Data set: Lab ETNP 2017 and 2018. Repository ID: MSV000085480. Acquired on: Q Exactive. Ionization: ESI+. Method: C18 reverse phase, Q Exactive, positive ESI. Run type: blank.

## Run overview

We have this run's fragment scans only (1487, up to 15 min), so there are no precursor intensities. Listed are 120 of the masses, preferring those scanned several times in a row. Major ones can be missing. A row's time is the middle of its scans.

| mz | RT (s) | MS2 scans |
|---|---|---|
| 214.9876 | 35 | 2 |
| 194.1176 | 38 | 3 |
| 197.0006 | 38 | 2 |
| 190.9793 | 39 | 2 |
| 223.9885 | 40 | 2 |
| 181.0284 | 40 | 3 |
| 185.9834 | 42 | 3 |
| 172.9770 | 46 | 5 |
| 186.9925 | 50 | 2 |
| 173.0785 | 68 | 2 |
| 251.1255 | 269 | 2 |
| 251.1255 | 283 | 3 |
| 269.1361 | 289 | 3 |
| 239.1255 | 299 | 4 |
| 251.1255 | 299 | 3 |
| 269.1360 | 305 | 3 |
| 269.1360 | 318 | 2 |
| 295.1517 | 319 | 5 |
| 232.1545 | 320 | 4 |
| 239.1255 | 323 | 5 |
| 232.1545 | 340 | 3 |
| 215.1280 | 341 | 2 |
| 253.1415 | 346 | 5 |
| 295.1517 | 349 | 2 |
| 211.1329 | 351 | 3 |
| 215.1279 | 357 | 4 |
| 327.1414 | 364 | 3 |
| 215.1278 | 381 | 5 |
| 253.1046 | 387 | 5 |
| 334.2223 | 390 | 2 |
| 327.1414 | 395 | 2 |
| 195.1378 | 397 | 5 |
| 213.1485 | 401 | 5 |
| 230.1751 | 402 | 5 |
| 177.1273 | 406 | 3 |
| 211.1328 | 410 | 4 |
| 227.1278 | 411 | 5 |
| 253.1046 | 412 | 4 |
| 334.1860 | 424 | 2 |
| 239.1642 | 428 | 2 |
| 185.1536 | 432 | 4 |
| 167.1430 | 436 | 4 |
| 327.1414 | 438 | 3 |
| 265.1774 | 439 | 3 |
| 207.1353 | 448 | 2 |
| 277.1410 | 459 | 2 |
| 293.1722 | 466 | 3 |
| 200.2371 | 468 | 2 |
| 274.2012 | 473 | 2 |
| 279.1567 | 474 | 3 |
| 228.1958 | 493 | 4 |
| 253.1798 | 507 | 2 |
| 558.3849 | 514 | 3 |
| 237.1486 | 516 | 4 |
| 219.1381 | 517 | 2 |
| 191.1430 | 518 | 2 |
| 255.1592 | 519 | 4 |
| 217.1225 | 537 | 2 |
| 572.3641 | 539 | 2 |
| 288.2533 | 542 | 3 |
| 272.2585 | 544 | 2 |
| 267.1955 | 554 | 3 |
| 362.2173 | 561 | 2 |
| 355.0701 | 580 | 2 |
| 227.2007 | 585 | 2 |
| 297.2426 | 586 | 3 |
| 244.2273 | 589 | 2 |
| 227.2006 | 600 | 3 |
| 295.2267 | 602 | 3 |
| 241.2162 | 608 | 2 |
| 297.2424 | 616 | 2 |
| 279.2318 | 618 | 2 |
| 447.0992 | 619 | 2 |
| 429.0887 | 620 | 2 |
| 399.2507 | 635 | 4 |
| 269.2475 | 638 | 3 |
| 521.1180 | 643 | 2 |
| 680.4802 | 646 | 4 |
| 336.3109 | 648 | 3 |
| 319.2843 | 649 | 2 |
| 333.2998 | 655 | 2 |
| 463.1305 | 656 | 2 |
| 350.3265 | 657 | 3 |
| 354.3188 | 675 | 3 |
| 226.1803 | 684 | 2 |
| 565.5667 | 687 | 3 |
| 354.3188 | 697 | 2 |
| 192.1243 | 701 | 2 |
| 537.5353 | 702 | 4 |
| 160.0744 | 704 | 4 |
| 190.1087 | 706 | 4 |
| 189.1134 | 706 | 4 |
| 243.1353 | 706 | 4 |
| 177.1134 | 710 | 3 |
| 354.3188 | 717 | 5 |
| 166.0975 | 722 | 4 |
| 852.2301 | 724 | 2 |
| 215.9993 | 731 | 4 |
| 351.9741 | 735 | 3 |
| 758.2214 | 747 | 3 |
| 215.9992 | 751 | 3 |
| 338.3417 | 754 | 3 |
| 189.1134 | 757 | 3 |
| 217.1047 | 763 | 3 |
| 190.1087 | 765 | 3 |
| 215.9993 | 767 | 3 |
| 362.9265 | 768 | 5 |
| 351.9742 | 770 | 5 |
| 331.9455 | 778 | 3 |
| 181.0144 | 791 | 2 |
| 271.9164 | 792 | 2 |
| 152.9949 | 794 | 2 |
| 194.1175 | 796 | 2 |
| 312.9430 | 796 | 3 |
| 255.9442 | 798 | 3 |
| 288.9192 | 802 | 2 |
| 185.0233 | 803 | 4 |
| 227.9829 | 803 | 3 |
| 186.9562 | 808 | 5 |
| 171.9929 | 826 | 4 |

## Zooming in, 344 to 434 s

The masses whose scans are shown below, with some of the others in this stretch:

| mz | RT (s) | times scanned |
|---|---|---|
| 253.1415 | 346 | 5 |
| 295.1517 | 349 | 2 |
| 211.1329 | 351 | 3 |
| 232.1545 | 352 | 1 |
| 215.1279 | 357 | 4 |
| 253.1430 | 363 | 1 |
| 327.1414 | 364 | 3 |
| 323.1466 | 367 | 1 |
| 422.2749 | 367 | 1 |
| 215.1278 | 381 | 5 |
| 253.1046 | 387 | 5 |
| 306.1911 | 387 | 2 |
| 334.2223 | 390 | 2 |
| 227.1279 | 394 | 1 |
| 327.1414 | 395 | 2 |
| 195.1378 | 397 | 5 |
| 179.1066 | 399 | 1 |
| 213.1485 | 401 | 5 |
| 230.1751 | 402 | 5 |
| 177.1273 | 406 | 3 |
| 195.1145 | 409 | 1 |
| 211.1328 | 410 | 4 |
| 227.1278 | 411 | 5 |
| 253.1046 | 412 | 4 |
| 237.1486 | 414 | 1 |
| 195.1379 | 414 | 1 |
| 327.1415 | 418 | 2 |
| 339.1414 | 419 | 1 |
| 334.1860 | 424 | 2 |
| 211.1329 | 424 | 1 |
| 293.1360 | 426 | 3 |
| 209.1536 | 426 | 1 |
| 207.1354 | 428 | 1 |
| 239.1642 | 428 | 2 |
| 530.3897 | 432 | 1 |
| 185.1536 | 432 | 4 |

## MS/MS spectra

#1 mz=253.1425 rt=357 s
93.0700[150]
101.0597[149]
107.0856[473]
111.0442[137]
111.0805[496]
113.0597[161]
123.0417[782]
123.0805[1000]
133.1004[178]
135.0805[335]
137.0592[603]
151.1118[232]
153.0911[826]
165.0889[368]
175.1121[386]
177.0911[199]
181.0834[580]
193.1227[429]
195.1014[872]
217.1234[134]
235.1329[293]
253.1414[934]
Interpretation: Losses from the precursor: H2O to 235.1329, C6H10O4 to 107.0856. Small ions: 153.0911 C9H13O2+, 151.1118 C10H15O+, 135.0805 C9H11O+, 123.0805 C8H11O+, 113.0597 C6H9O2+, 111.0805 C7H11O+, 111.0442 C6H7O2+, 107.0856 C8H11+, 101.0597 C5H9O2+, 93.0700 C7H9+. Formula: undetermined. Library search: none. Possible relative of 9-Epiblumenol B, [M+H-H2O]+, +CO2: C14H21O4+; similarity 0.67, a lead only.

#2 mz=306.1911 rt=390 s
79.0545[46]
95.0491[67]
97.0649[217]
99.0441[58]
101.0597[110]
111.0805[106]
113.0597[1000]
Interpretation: The ion is C14H28NO6+. Confidence 1.00.
Peak assignments: 79.0545: C6H7+; 95.0491: C6H7O+; 97.0649: C6H9O+; 99.0441: C5H7O2+; 101.0597: C5H9O2+; 111.0805: C7H11O+; 113.0597: C6H9O2+

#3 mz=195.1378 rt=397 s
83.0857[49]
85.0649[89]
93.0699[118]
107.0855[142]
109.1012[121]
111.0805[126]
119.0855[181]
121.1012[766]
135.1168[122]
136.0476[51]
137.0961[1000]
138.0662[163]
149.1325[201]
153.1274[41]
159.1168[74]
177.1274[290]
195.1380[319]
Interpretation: The ion is C12H19O2+. Confidence 1.00.
Peak assignments: 83.0857: C6H11+; 85.0649: C5H9O+; 93.0699: C7H9+; 107.0855: C8H11+ loss of C4H8O2; 109.1012: C8H13+ loss of C4H6O2; 111.0805: C7H11O+ loss of C5H8O; 119.0855: C9H11+ loss of C3H8O2; 121.1012: C9H13+ loss of C3H6O2; 135.1168: C10H15+ loss of C2H4O2; 137.0961: C9H13O+ loss of C3H6O; 149.1325: C11H17+ loss of CH2O2; 153.1274: C10H17O+ loss of C2H2O; 159.1168: C12H15+ loss of 2 H2O; 177.1274: C12H17O+ loss of H2O; 195.1380: C12H19O2+ precursor

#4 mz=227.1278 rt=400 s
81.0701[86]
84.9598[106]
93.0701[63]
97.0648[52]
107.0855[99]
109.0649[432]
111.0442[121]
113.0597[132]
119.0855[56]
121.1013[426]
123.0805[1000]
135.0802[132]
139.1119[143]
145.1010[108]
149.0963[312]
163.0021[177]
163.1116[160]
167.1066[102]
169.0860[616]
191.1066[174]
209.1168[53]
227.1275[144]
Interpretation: The ion is C12H19O4+. Confidence 1.00.
Peak assignments: 81.0701: C6H9+; 93.0701: C7H9+; 97.0648: C6H9O+; 107.0855: C8H11+; 109.0649: C7H9O+; 111.0442: C6H7O2+; 113.0597: C6H9O2+; 119.0855: C9H11+; 121.1013: C9H13+; 123.0805: C8H11O+; 135.0802: C9H11O+ loss of C3H8O3; 139.1119: C9H15O+ loss of C3H4O3; 145.1010: C11H13+; 149.0963: C10H13O+ loss of C2H6O3; 163.1116: C11H15O+ loss of CH2O2 + H2O; 167.1066: C10H15O2+ loss of C2H4O2; 169.0860: C9H13O3+ loss of C3H6O; 191.1066: C12H15O2+ loss of 2 H2O; 209.1168: C12H17O3+ loss of H2O; 227.1275: C12H19O4+ precursor

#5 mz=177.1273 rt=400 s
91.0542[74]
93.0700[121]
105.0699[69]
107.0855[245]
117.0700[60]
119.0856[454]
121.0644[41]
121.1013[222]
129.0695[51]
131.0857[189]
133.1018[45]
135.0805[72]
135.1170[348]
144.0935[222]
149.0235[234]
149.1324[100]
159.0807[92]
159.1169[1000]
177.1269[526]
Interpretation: The ion is C12H17O+. Confidence 1.00.
Peak assignments: 91.0542: C7H7+ loss of C5H10O; 93.0700: C7H9+ loss of C5H8O; 105.0699: C8H9+ loss of C4H8O; 107.0855: C8H11+ loss of C4H6O; 117.0700: C9H9+ loss of C3H8O; 119.0856: C9H11+ loss of C3H6O; 121.0644: C8H9O+ loss of C4H8; 121.1013: C9H13+ loss of C3H4O; 129.0695: C10H9+; 131.0857: C10H11+ loss of C2H6O; 133.1018: C10H13+ loss of C2H4O; 135.0805: C9H11O+ loss of C3H6; 135.1170: C10H15+ loss of C2H2O; 144.0935: C11H12+•; 149.1324: C11H17+ loss of CO; 159.1169: C12H15+ loss of H2O; 177.1269: C12H17O+ precursor

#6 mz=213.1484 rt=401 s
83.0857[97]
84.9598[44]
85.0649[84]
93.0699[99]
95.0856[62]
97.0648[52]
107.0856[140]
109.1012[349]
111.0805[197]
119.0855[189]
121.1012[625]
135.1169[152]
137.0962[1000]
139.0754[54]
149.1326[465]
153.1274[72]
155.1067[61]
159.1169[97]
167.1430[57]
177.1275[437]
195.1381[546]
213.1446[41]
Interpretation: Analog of gamma-Decalactone (CCCCCCC1CCC(=O)O1); mass difference +42.0106, +C2H2O. So [M+H]+ of C12H20O3. Treat the relationship as a lead only.
Peak assignments: 83.0857: C6H11+; 85.0649: C5H9O+; 93.0699: C7H9+; 95.0856: C7H11+; 97.0648: C6H9O+; 107.0856: C8H11+; 109.1012: C8H13+; 111.0805: C7H11O+; 119.0855: C9H11+; 135.1169: C10H15+ loss of C2H6O3; 137.0962: C9H13O+ loss of C3H8O2; 139.0754: C8H11O2+ loss of C4H10O; 153.1274: C10H17O+ loss of C2H4O2; 155.1067: C9H15O2+ loss of C3H6O; 177.1275: C12H17O+ loss of 2 H2O; 195.1381: C12H19O2+ loss of H2O

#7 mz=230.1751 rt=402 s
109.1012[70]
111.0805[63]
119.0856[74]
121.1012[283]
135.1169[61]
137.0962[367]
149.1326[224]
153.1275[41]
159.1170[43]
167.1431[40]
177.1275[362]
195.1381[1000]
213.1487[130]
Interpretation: Comes out with scan 6, and together they fit one molecule, C12H20O3, as [M+H]+ there and [M+NH4]+ here. So this ion is probably C12H24NO3+.
Peak assignments: 109.1012: C8H13+; 111.0805: C7H11O+; 119.0856: C9H11+; 121.1012: C9H13+; 135.1169: C10H15+; 137.0962: C9H13O+; 149.1326: C11H17+; 153.1275: C10H17O+ loss of C2H7NO2; 167.1431: C11H19O+ loss of CH5NO2; 177.1275: C12H17O+ loss of 2 H2O + NH3; 195.1381: C12H19O2+ loss of H2O + NH3; 213.1487: C12H21O3+ loss of NH3

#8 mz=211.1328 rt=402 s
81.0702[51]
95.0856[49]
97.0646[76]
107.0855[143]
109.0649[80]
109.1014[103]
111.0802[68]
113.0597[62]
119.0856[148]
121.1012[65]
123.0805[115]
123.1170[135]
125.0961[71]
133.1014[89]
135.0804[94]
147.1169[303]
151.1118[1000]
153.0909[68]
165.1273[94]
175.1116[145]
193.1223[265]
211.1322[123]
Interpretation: Likely formula C12H18O3 ([M+H]+, ion C12H19O3+). Confidence 0.86.
Peak assignments: 81.0702: C6H9+; 95.0856: C7H11+; 97.0646: C6H9O+; 107.0855: C8H11+; 109.0649: C7H9O+; 109.1014: C8H13+; 111.0802: C7H11O+; 113.0597: C6H9O2+ loss of C6H10O; 119.0856: C9H11+ loss of C3H8O3; 121.1012: C9H13+ loss of C3H6O3; 123.0805: C8H11O+ loss of C4H8O2; 123.1170: C9H15+ loss of C3H4O3; 125.0961: C8H13O+ loss of C4H6O2; 133.1014: C10H13+ loss of C2H6O3; 135.0804: C9H11O+ loss of C3H8O2; 147.1169: C11H15+ loss of CH2O2 + H2O; 151.1118: C10H15O+ loss of C2H4O2; 153.0909: C9H13O2+ loss of C3H6O; 165.1273: C11H17O+ loss of CH2O2; 175.1116: C12H15O+ loss of 2 H2O; 193.1223: C12H17O2+ loss of H2O; 211.1322: C12H19O3+ precursor

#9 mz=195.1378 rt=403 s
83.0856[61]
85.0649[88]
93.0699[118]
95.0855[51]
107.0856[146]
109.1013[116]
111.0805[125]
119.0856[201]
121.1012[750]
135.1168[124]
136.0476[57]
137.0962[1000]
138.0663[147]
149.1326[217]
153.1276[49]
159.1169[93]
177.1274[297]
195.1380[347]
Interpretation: Comes out with scan 6, and together they fit one molecule, C12H20O3, as [M+H]+ there and [M+H-H2O]+ here. That would make the ion C12H19O2+.
Peak assignments: 83.0856: C6H11+; 85.0649: C5H9O+; 93.0699: C7H9+; 95.0855: C7H11+; 107.0856: C8H11+ loss of C4H8O2; 109.1013: C8H13+ loss of C4H6O2; 111.0805: C7H11O+ loss of C5H8O; 119.0856: C9H11+ loss of C3H8O2; 121.1012: C9H13+ loss of C3H6O2; 135.1168: C10H15+ loss of C2H4O2; 137.0962: C9H13O+ loss of C3H6O; 149.1326: C11H17+ loss of CH2O2; 153.1276: C10H17O+ loss of C2H2O; 159.1169: C12H15+ loss of 2 H2O; 177.1274: C12H17O+ loss of H2O; 195.1380: C12H19O2+ precursor

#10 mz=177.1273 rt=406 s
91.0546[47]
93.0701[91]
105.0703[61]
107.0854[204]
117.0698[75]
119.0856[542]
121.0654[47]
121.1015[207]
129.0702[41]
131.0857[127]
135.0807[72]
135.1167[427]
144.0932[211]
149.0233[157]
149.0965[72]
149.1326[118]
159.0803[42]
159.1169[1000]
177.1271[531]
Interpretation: Appears at about the same time as scan 6, and together they fit one molecule, C12H20O3, as [M+H]+ there and [M+H-2H2O]+ here. So this ion is probably C12H17O+.
Peak assignments: 91.0546: C7H7+ loss of C5H10O; 93.0701: C7H9+ loss of C5H8O; 105.0703: C8H9+ loss of C4H8O; 107.0854: C8H11+ loss of C4H6O; 117.0698: C9H9+ loss of C3H8O; 119.0856: C9H11+ loss of C3H6O; 121.0654: C8H9O+ loss of C4H8; 121.1015: C9H13+ loss of C3H4O; 129.0702: C10H9+; 131.0857: C10H11+ loss of C2H6O; 135.0807: C9H11O+ loss of C3H6; 135.1167: C10H15+ loss of C2H2O; 144.0932: C11H12+•; 149.0965: C10H13O+ loss of C2H4; 149.1326: C11H17+ loss of CO; 159.1169: C12H15+ loss of H2O; 177.1271: C12H17O+ precursor

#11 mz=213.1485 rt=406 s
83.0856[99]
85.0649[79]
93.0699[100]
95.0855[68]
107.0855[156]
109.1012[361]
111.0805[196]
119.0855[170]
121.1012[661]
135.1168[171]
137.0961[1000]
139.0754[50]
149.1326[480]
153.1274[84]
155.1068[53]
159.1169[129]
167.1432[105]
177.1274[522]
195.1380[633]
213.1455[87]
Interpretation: Level 3: related to the [M+H]+ ion of Loliolide, CC1(C)CC(O)CC2(C)OC(=O)C=C12, with +CH4 (+16.0313 Da). That gives C12H20O3 ([M+H]+). The link is tentative.
Peak assignments: 93.0699: C7H9+; 95.0855: C7H11+; 107.0855: C8H11+; 109.1012: C8H13+; 111.0805: C7H11O+; 119.0855: C9H11+; 121.1012: C9H13+ loss of C3H8O3; 135.1168: C10H15+ loss of C2H6O3; 137.0961: C9H13O+ loss of C3H8O2; 139.0754: C8H11O2+ loss of C4H10O; 149.1326: C11H17+ loss of CH2O2 + H2O; 153.1274: C10H17O+ loss of C2H4O2; 159.1169: C12H15+ loss of 3 H2O; 167.1432: C11H19O+ loss of CH2O2; 177.1274: C12H17O+ loss of 2 H2O; 195.1380: C12H19O2+ loss of H2O

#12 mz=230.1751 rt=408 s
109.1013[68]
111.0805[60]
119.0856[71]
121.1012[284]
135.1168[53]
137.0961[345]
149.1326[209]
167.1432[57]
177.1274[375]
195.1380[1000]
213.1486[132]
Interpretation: Appears at about the same time as scan 6, and the two masses fit one molecule, C12H20O3, as [M+H]+ there and [M+NH4]+ here. So this ion is probably C12H24NO3+.
Peak assignments: 109.1013: C8H13+; 111.0805: C7H11O+; 119.0856: C9H11+; 121.1012: C9H13+; 135.1168: C10H15+; 137.0961: C9H13O+; 149.1326: C11H17+; 167.1432: C11H19O+ loss of CH5NO2; 177.1274: C12H17O+ loss of 2 H2O + NH3; 195.1380: C12H19O2+ loss of H2O + NH3; 213.1486: C12H21O3+ loss of NH3

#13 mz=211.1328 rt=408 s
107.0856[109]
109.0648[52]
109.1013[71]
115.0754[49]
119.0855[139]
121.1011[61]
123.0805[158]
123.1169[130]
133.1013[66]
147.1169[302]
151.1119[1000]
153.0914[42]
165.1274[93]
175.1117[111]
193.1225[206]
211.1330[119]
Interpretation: Likely formula C12H18O3 ([M+H]+, ion C12H19O3+). Confidence 0.86.
Peak assignments: 107.0856: C8H11+; 109.0648: C7H9O+; 109.1013: C8H13+; 115.0754: C6H11O2+ loss of C6H8O; 119.0855: C9H11+ loss of C3H8O3; 121.1011: C9H13+ loss of C3H6O3; 123.0805: C8H11O+ loss of C4H8O2; 123.1169: C9H15+ loss of C3H4O3; 133.1013: C10H13+ loss of C2H6O3; 147.1169: C11H15+ loss of CH2O2 + H2O; 151.1119: C10H15O+ loss of C2H4O2; 153.0914: C9H13O2+ loss of C3H6O; 165.1274: C11H17O+ loss of CH2O2; 175.1117: C12H15O+ loss of 2 H2O; 193.1225: C12H17O2+ loss of H2O; 211.1330: C12H19O3+ precursor

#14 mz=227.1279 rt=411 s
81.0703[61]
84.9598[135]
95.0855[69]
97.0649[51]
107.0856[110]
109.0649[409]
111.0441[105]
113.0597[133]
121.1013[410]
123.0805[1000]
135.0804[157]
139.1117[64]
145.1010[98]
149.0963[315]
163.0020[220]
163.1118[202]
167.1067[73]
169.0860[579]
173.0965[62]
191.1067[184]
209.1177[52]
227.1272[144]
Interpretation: The ion is C12H19O4+. Confidence 1.00.
Peak assignments: 81.0703: C6H9+; 95.0855: C7H11+; 97.0649: C6H9O+; 107.0856: C8H11+; 109.0649: C7H9O+; 111.0441: C6H7O2+; 113.0597: C6H9O2+; 121.1013: C9H13+; 123.0805: C8H11O+; 135.0804: C9H11O+ loss of C3H8O3; 139.1117: C9H15O+ loss of C3H4O3; 145.1010: C11H13+; 149.0963: C10H13O+ loss of C2H6O3; 163.1118: C11H15O+ loss of CH2O2 + H2O; 167.1067: C10H15O2+ loss of C2H4O2; 169.0860: C9H13O3+ loss of C3H6O; 173.0965: C12H13O+ loss of 3 H2O; 191.1067: C12H15O2+ loss of 2 H2O; 209.1177: C12H17O3+ loss of H2O; 227.1272: C12H19O4+ precursor

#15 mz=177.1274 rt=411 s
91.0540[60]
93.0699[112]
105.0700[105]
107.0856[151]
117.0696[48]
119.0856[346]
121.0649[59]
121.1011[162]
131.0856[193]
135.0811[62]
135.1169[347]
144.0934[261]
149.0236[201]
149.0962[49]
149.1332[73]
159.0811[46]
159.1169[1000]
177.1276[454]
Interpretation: Appears at about the same time as scan 6, and the two masses fit one molecule, C12H20O3, as [M+H]+ there and [M+H-2H2O]+ here. So this ion is probably C12H17O+.
Peak assignments: 91.0540: C7H7+ loss of C5H10O; 93.0699: C7H9+ loss of C5H8O; 105.0700: C8H9+ loss of C4H8O; 107.0856: C8H11+ loss of C4H6O; 117.0696: C9H9+ loss of C3H8O; 119.0856: C9H11+ loss of C3H6O; 121.0649: C8H9O+ loss of C4H8; 121.1011: C9H13+ loss of C3H4O; 131.0856: C10H11+ loss of C2H6O; 135.0811: C9H11O+ loss of C3H6; 135.1169: C10H15+ loss of C2H2O; 144.0934: C11H12+•; 149.0962: C10H13O+ loss of C2H4; 149.1332: C11H17+ loss of CO; 159.1169: C12H15+ loss of H2O; 177.1276: C12H17O+ precursor

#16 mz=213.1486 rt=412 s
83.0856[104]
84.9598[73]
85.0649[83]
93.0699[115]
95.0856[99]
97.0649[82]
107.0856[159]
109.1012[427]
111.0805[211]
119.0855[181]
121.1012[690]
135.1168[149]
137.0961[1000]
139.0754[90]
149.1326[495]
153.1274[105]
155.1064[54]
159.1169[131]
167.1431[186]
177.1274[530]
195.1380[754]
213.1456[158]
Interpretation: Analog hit: gamma-Decalactone | CCCCCCC1CCC(=O)O1 | [M+H]+ | delta +42.0106 | +C2H2O. Likely C12H20O3, observed as [M+H]+. The scaffold is a hypothesis.
Peak assignments: 83.0856: C6H11+; 85.0649: C5H9O+; 93.0699: C7H9+; 95.0856: C7H11+; 97.0649: C6H9O+; 107.0856: C8H11+; 109.1012: C8H13+; 111.0805: C7H11O+; 119.0855: C9H11+; 135.1168: C10H15+ loss of C2H6O3; 137.0961: C9H13O+ loss of C3H8O2; 139.0754: C8H11O2+ loss of C4H10O; 153.1274: C10H17O+ loss of C2H4O2; 155.1064: C9H15O2+ loss of C3H6O; 177.1274: C12H17O+ loss of 2 H2O; 195.1380: C12H19O2+ loss of H2O

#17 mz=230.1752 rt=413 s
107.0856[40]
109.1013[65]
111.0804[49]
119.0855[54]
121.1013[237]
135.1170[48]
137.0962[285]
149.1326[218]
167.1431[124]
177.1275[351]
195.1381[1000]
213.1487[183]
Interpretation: This mass peaks at the same time as that of scan 6, and the two masses fit one molecule, C12H20O3, as [M+H]+ there and [M+NH4]+ here. That would make the ion C12H24NO3+.
Peak assignments: 107.0856: C8H11+; 109.1013: C8H13+; 111.0804: C7H11O+; 119.0855: C9H11+; 121.1013: C9H13+; 135.1170: C10H15+; 137.0962: C9H13O+; 149.1326: C11H17+; 167.1431: C11H19O+ loss of CH5NO2; 177.1275: C12H17O+ loss of 2 H2O + NH3; 195.1381: C12H19O2+ loss of H2O + NH3; 213.1487: C12H21O3+ loss of NH3

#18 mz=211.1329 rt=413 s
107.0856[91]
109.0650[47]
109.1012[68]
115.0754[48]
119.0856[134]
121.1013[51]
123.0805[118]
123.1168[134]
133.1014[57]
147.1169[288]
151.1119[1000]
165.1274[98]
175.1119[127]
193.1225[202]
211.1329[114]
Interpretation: Likely formula C12H18O3 ([M+H]+, ion C12H19O3+). Confidence 0.86.
Peak assignments: 107.0856: C8H11+; 109.0650: C7H9O+; 109.1012: C8H13+; 115.0754: C6H11O2+ loss of C6H8O; 119.0856: C9H11+ loss of C3H8O3; 121.1013: C9H13+ loss of C3H6O3; 123.0805: C8H11O+ loss of C4H8O2; 123.1168: C9H15+ loss of C3H4O3; 133.1014: C10H13+ loss of C2H6O3; 147.1169: C11H15+ loss of CH2O2 + H2O; 151.1119: C10H15O+ loss of C2H4O2; 165.1274: C11H17O+ loss of CH2O2; 175.1119: C12H15O+ loss of 2 H2O; 193.1225: C12H17O2+ loss of H2O; 211.1329: C12H19O3+ precursor

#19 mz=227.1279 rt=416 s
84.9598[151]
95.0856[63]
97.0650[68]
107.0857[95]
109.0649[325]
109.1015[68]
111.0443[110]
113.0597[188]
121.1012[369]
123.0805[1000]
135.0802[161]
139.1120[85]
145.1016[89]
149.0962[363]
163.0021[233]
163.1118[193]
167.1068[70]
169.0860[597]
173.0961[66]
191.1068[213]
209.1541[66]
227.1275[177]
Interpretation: The ion is C12H19O4+. Confidence 1.00.
Peak assignments: 95.0856: C7H11+; 97.0650: C6H9O+; 107.0857: C8H11+; 109.0649: C7H9O+; 109.1015: C8H13+; 111.0443: C6H7O2+; 113.0597: C6H9O2+; 121.1012: C9H13+; 123.0805: C8H11O+; 135.0802: C9H11O+ loss of C3H8O3; 139.1120: C9H15O+ loss of C3H4O3; 145.1016: C11H13+; 149.0962: C10H13O+ loss of C2H6O3; 163.1118: C11H15O+ loss of CH2O2 + H2O; 167.1068: C10H15O2+ loss of C2H4O2; 169.0860: C9H13O3+ loss of C3H6O; 173.0961: C12H13O+ loss of 3 H2O; 191.1068: C12H15O2+ loss of 2 H2O; 227.1275: C12H19O4+ precursor

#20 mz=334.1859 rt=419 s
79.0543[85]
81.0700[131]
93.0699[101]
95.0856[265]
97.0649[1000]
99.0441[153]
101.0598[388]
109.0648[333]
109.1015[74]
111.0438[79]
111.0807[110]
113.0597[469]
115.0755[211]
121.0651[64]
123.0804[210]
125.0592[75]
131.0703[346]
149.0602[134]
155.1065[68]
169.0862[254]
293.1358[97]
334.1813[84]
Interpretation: Likely formula C15H24O7 ([M+NH4]+, ion C15H28NO7+). Confidence 0.87.
Ranked candidates for C15H24O7 [M+NH4]+: CC1(C)OCC(C2OC(C)(C)OC2C2OC(C)(C)OC2=O)O1: 11%; none of these: 89%
Peak assignments: 79.0543: C6H7+; 81.0700: C6H9+; 93.0699: C7H9+; 95.0856: C7H11+; 97.0649: C6H9O+; 99.0441: C5H7O2+; 101.0598: C5H9O2+; 109.0648: C7H9O+; 109.1015: C8H13+; 111.0438: C6H7O2+; 111.0807: C7H11O+; 113.0597: C6H9O2+; 115.0755: C6H11O2+; 121.0651: C8H9O+; 123.0804: C8H11O+; 125.0592: C7H9O2+; 131.0703: C6H11O3+; 149.0602: C9H9O2+; 155.1065: C9H15O2+; 169.0862: C9H13O3+

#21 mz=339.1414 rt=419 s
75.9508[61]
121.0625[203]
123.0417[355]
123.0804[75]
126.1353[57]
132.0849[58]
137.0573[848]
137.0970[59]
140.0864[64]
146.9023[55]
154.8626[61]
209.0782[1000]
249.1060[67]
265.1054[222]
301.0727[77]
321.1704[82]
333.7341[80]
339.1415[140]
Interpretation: Comes out with scan 20, and together they fit one molecule, C15H24O7, as [M+NH4]+ there and [M+Na]+ here. The ion is then C15H24NaO7+.
Peak assignments: 121.0625: C6H10NaO+; 123.0417: C5H8NaO2+; 123.0804: C8H11O+; 137.0573: C6H10NaO2+; 137.0970: C9H13O+; 209.0782: C9H14NaO4+; 265.1054: C12H18NaO5+ loss of C3H6O2; 339.1415: C15H24NaO7+ precursor

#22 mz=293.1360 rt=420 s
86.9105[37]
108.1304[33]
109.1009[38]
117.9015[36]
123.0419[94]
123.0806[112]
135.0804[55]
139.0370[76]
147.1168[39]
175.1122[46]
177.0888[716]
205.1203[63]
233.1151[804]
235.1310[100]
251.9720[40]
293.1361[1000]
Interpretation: Likely formula C14H22O5 ([M+Na]+, ion C14H22NaO5+). Confidence 0.94.
Peak assignments: 109.1009: C8H13+; 123.0419: C5H8NaO2+; 123.0806: C8H11O+; 135.0804: C9H11O+; 139.0370: C5H8NaO3+; 147.1168: C11H15+; 175.1122: C12H15O+; 177.0888: C9H14NaO2+; 205.1203: C11H18NaO2+ loss of C3H4O3; 233.1151: C12H18NaO3+ loss of C2H4O2; 235.1310: C12H20NaO3+ loss of C2H2O2; 293.1361: C14H22NaO5+ precursor

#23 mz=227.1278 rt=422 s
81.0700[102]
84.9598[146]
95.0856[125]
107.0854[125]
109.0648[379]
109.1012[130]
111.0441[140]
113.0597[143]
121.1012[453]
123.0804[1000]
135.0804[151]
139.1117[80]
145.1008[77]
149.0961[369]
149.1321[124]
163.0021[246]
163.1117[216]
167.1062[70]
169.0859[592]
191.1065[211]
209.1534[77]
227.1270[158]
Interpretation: The ion is C12H19O4+. Confidence 1.00.
Peak assignments: 81.0700: C6H9+; 95.0856: C7H11+; 107.0854: C8H11+; 109.0648: C7H9O+; 109.1012: C8H13+; 111.0441: C6H7O2+; 113.0597: C6H9O2+; 121.1012: C9H13+; 123.0804: C8H11O+; 135.0804: C9H11O+ loss of C3H8O3; 139.1117: C9H15O+ loss of C3H4O3; 145.1008: C11H13+; 149.0961: C10H13O+ loss of C2H6O3; 149.1321: C11H17+ loss of CH2O4; 163.1117: C11H15O+ loss of CH2O2 + H2O; 167.1062: C10H15O2+ loss of C2H4O2; 169.0859: C9H13O3+ loss of C3H6O; 191.1065: C12H15O2+ loss of 2 H2O; 227.1270: C12H19O4+ precursor

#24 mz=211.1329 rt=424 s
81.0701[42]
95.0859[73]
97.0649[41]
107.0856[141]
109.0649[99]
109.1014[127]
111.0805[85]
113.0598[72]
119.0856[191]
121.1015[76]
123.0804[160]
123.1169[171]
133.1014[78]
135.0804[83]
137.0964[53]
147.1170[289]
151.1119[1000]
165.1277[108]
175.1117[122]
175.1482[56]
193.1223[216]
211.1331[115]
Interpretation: Likely formula C12H18O3 ([M+H]+, ion C12H19O3+). Confidence 0.86.
Peak assignments: 81.0701: C6H9+; 95.0859: C7H11+; 97.0649: C6H9O+; 107.0856: C8H11+; 109.0649: C7H9O+; 109.1014: C8H13+; 111.0805: C7H11O+; 113.0598: C6H9O2+ loss of C6H10O; 119.0856: C9H11+ loss of C3H8O3; 121.1015: C9H13+ loss of C3H6O3; 123.0804: C8H11O+ loss of C4H8O2; 123.1169: C9H15+ loss of C3H4O3; 133.1014: C10H13+ loss of C2H6O3; 135.0804: C9H11O+ loss of C3H8O2; 137.0964: C9H13O+ loss of C3H6O2; 147.1170: C11H15+ loss of CH2O2 + H2O; 151.1119: C10H15O+ loss of C2H4O2; 165.1277: C11H17O+ loss of CH2O2; 175.1117: C12H15O+ loss of 2 H2O; 193.1223: C12H17O2+ loss of H2O; 211.1331: C12H19O3+ precursor

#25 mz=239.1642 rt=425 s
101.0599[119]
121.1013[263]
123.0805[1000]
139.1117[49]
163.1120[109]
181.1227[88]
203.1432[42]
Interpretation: The ion is C14H23O3+. Confidence 0.97.
Peak assignments: 101.0599: C5H9O2+; 121.1013: C9H13+; 123.0805: C8H11O+; 139.1117: C9H15O+; 163.1120: C11H15O+ loss of C3H8O2; 181.1227: C11H17O2+ loss of C3H6O; 203.1432: C14H19O+ loss of 2 H2O

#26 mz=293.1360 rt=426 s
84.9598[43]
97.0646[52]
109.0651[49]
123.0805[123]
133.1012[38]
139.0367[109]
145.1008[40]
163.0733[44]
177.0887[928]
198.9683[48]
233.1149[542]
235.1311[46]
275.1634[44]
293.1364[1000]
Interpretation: Likely formula C14H22O5 ([M+Na]+, ion C14H22NaO5+). Confidence 0.95.
Peak assignments: 97.0646: C6H9O+; 109.0651: C7H9O+; 123.0805: C8H11O+; 133.1012: C10H13+; 139.0367: C5H8NaO3+; 145.1008: C11H13+; 163.0733: C8H12NaO2+; 177.0887: C9H14NaO2+; 233.1149: C12H18NaO3+ loss of C2H4O2; 235.1311: C12H20NaO3+ loss of C2H2O2; 293.1364: C14H22NaO5+ precursor

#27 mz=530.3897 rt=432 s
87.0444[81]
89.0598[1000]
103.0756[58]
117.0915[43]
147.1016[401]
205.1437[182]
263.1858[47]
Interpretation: Likely formula C25H52O10 ([M+NH4]+, ion C25H56NO10+). Confidence 0.95.
Ranked candidates for C25H52O10 [M+NH4]+: CC(CO)OCC(C)OCC(C)OCC(C)OCC(C)OCC(C)OCC(C)OCCOCCO (in silico): 8%; COCC(O)COC(C)COC(C)COC(C)COC(C)COC(C)COC(C)COC(C)CO: 3%; none of these: 89%
Peak assignments: 87.0444: C4H7O2+; 89.0598: C4H9O2+; 103.0756: C5H11O2+; 117.0915: C6H13O2+; 147.1016: C7H15O3+; 205.1437: C10H21O4+; 263.1858: C13H27O5+

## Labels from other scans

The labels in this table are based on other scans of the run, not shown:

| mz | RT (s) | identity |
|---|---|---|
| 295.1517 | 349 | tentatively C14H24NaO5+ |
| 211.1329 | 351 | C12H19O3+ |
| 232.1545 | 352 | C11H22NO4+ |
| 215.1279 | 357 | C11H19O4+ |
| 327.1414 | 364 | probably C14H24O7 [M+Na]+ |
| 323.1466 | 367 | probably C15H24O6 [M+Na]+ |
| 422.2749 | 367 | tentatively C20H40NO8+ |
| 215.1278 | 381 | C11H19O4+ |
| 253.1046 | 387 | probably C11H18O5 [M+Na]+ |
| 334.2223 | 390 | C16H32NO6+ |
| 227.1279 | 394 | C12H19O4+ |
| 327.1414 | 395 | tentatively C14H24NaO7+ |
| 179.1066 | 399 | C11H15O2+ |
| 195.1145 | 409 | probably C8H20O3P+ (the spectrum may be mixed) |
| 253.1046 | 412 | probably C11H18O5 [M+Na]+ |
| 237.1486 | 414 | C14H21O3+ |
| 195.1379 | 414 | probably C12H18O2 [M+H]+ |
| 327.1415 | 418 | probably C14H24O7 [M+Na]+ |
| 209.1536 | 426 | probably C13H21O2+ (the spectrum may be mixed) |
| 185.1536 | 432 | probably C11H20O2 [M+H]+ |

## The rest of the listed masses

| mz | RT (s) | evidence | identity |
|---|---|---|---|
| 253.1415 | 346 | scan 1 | not assigned |
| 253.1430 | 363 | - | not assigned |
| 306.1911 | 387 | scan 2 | C14H28NO6+ |
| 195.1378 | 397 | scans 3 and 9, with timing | probably [M+H-H2O]+ of the molecule that gives 213.1485 (C12H20O3) |
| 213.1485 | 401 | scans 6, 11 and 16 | probably C12H20O3 [M+H]+ |
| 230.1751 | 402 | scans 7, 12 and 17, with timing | probably [M+NH4]+ of the molecule that gives 213.1485 (C12H20O3) |
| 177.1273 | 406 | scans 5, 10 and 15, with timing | probably [M+H-2H2O]+ of the molecule that gives 213.1485 (C12H20O3) |
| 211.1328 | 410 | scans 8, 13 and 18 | probably C12H18O3 [M+H]+ |
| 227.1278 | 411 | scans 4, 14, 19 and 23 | C12H19O4+ |
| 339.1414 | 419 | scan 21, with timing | probably [M+Na]+ of the molecule that gives 334.1860 (C15H24O7) |
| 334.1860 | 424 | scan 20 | probably C15H24O7 [M+NH4]+ |
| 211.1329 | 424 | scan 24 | probably C12H18O3 [M+H]+ |
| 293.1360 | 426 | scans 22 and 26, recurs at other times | probably C14H22O5 [M+Na]+ (perhaps background, or a peak's tail) |
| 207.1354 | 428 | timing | probably [M+Na]+ of the molecule that gives 185.1536 (C11H20O2) |
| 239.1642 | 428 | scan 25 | C14H23O3+ |
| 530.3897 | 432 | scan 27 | probably C25H52O10 [M+NH4]+ |

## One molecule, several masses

- At 401 s, 4 masses probably come from one molecule, C12H20O3: 213.1485 [M+H]+, 230.1751 [M+NH4]+, 195.1378 [M+H-H2O]+ and 177.1273 [M+H-2H2O]+.
- At 424 s, 2 masses probably come from one molecule, C15H24O7: 334.1860 [M+NH4]+ and 339.1414 [M+Na]+.
- At 432 s, 2 masses probably come from one molecule, C11H20O2: 185.1536 [M+H]+ and 207.1354 [M+Na]+.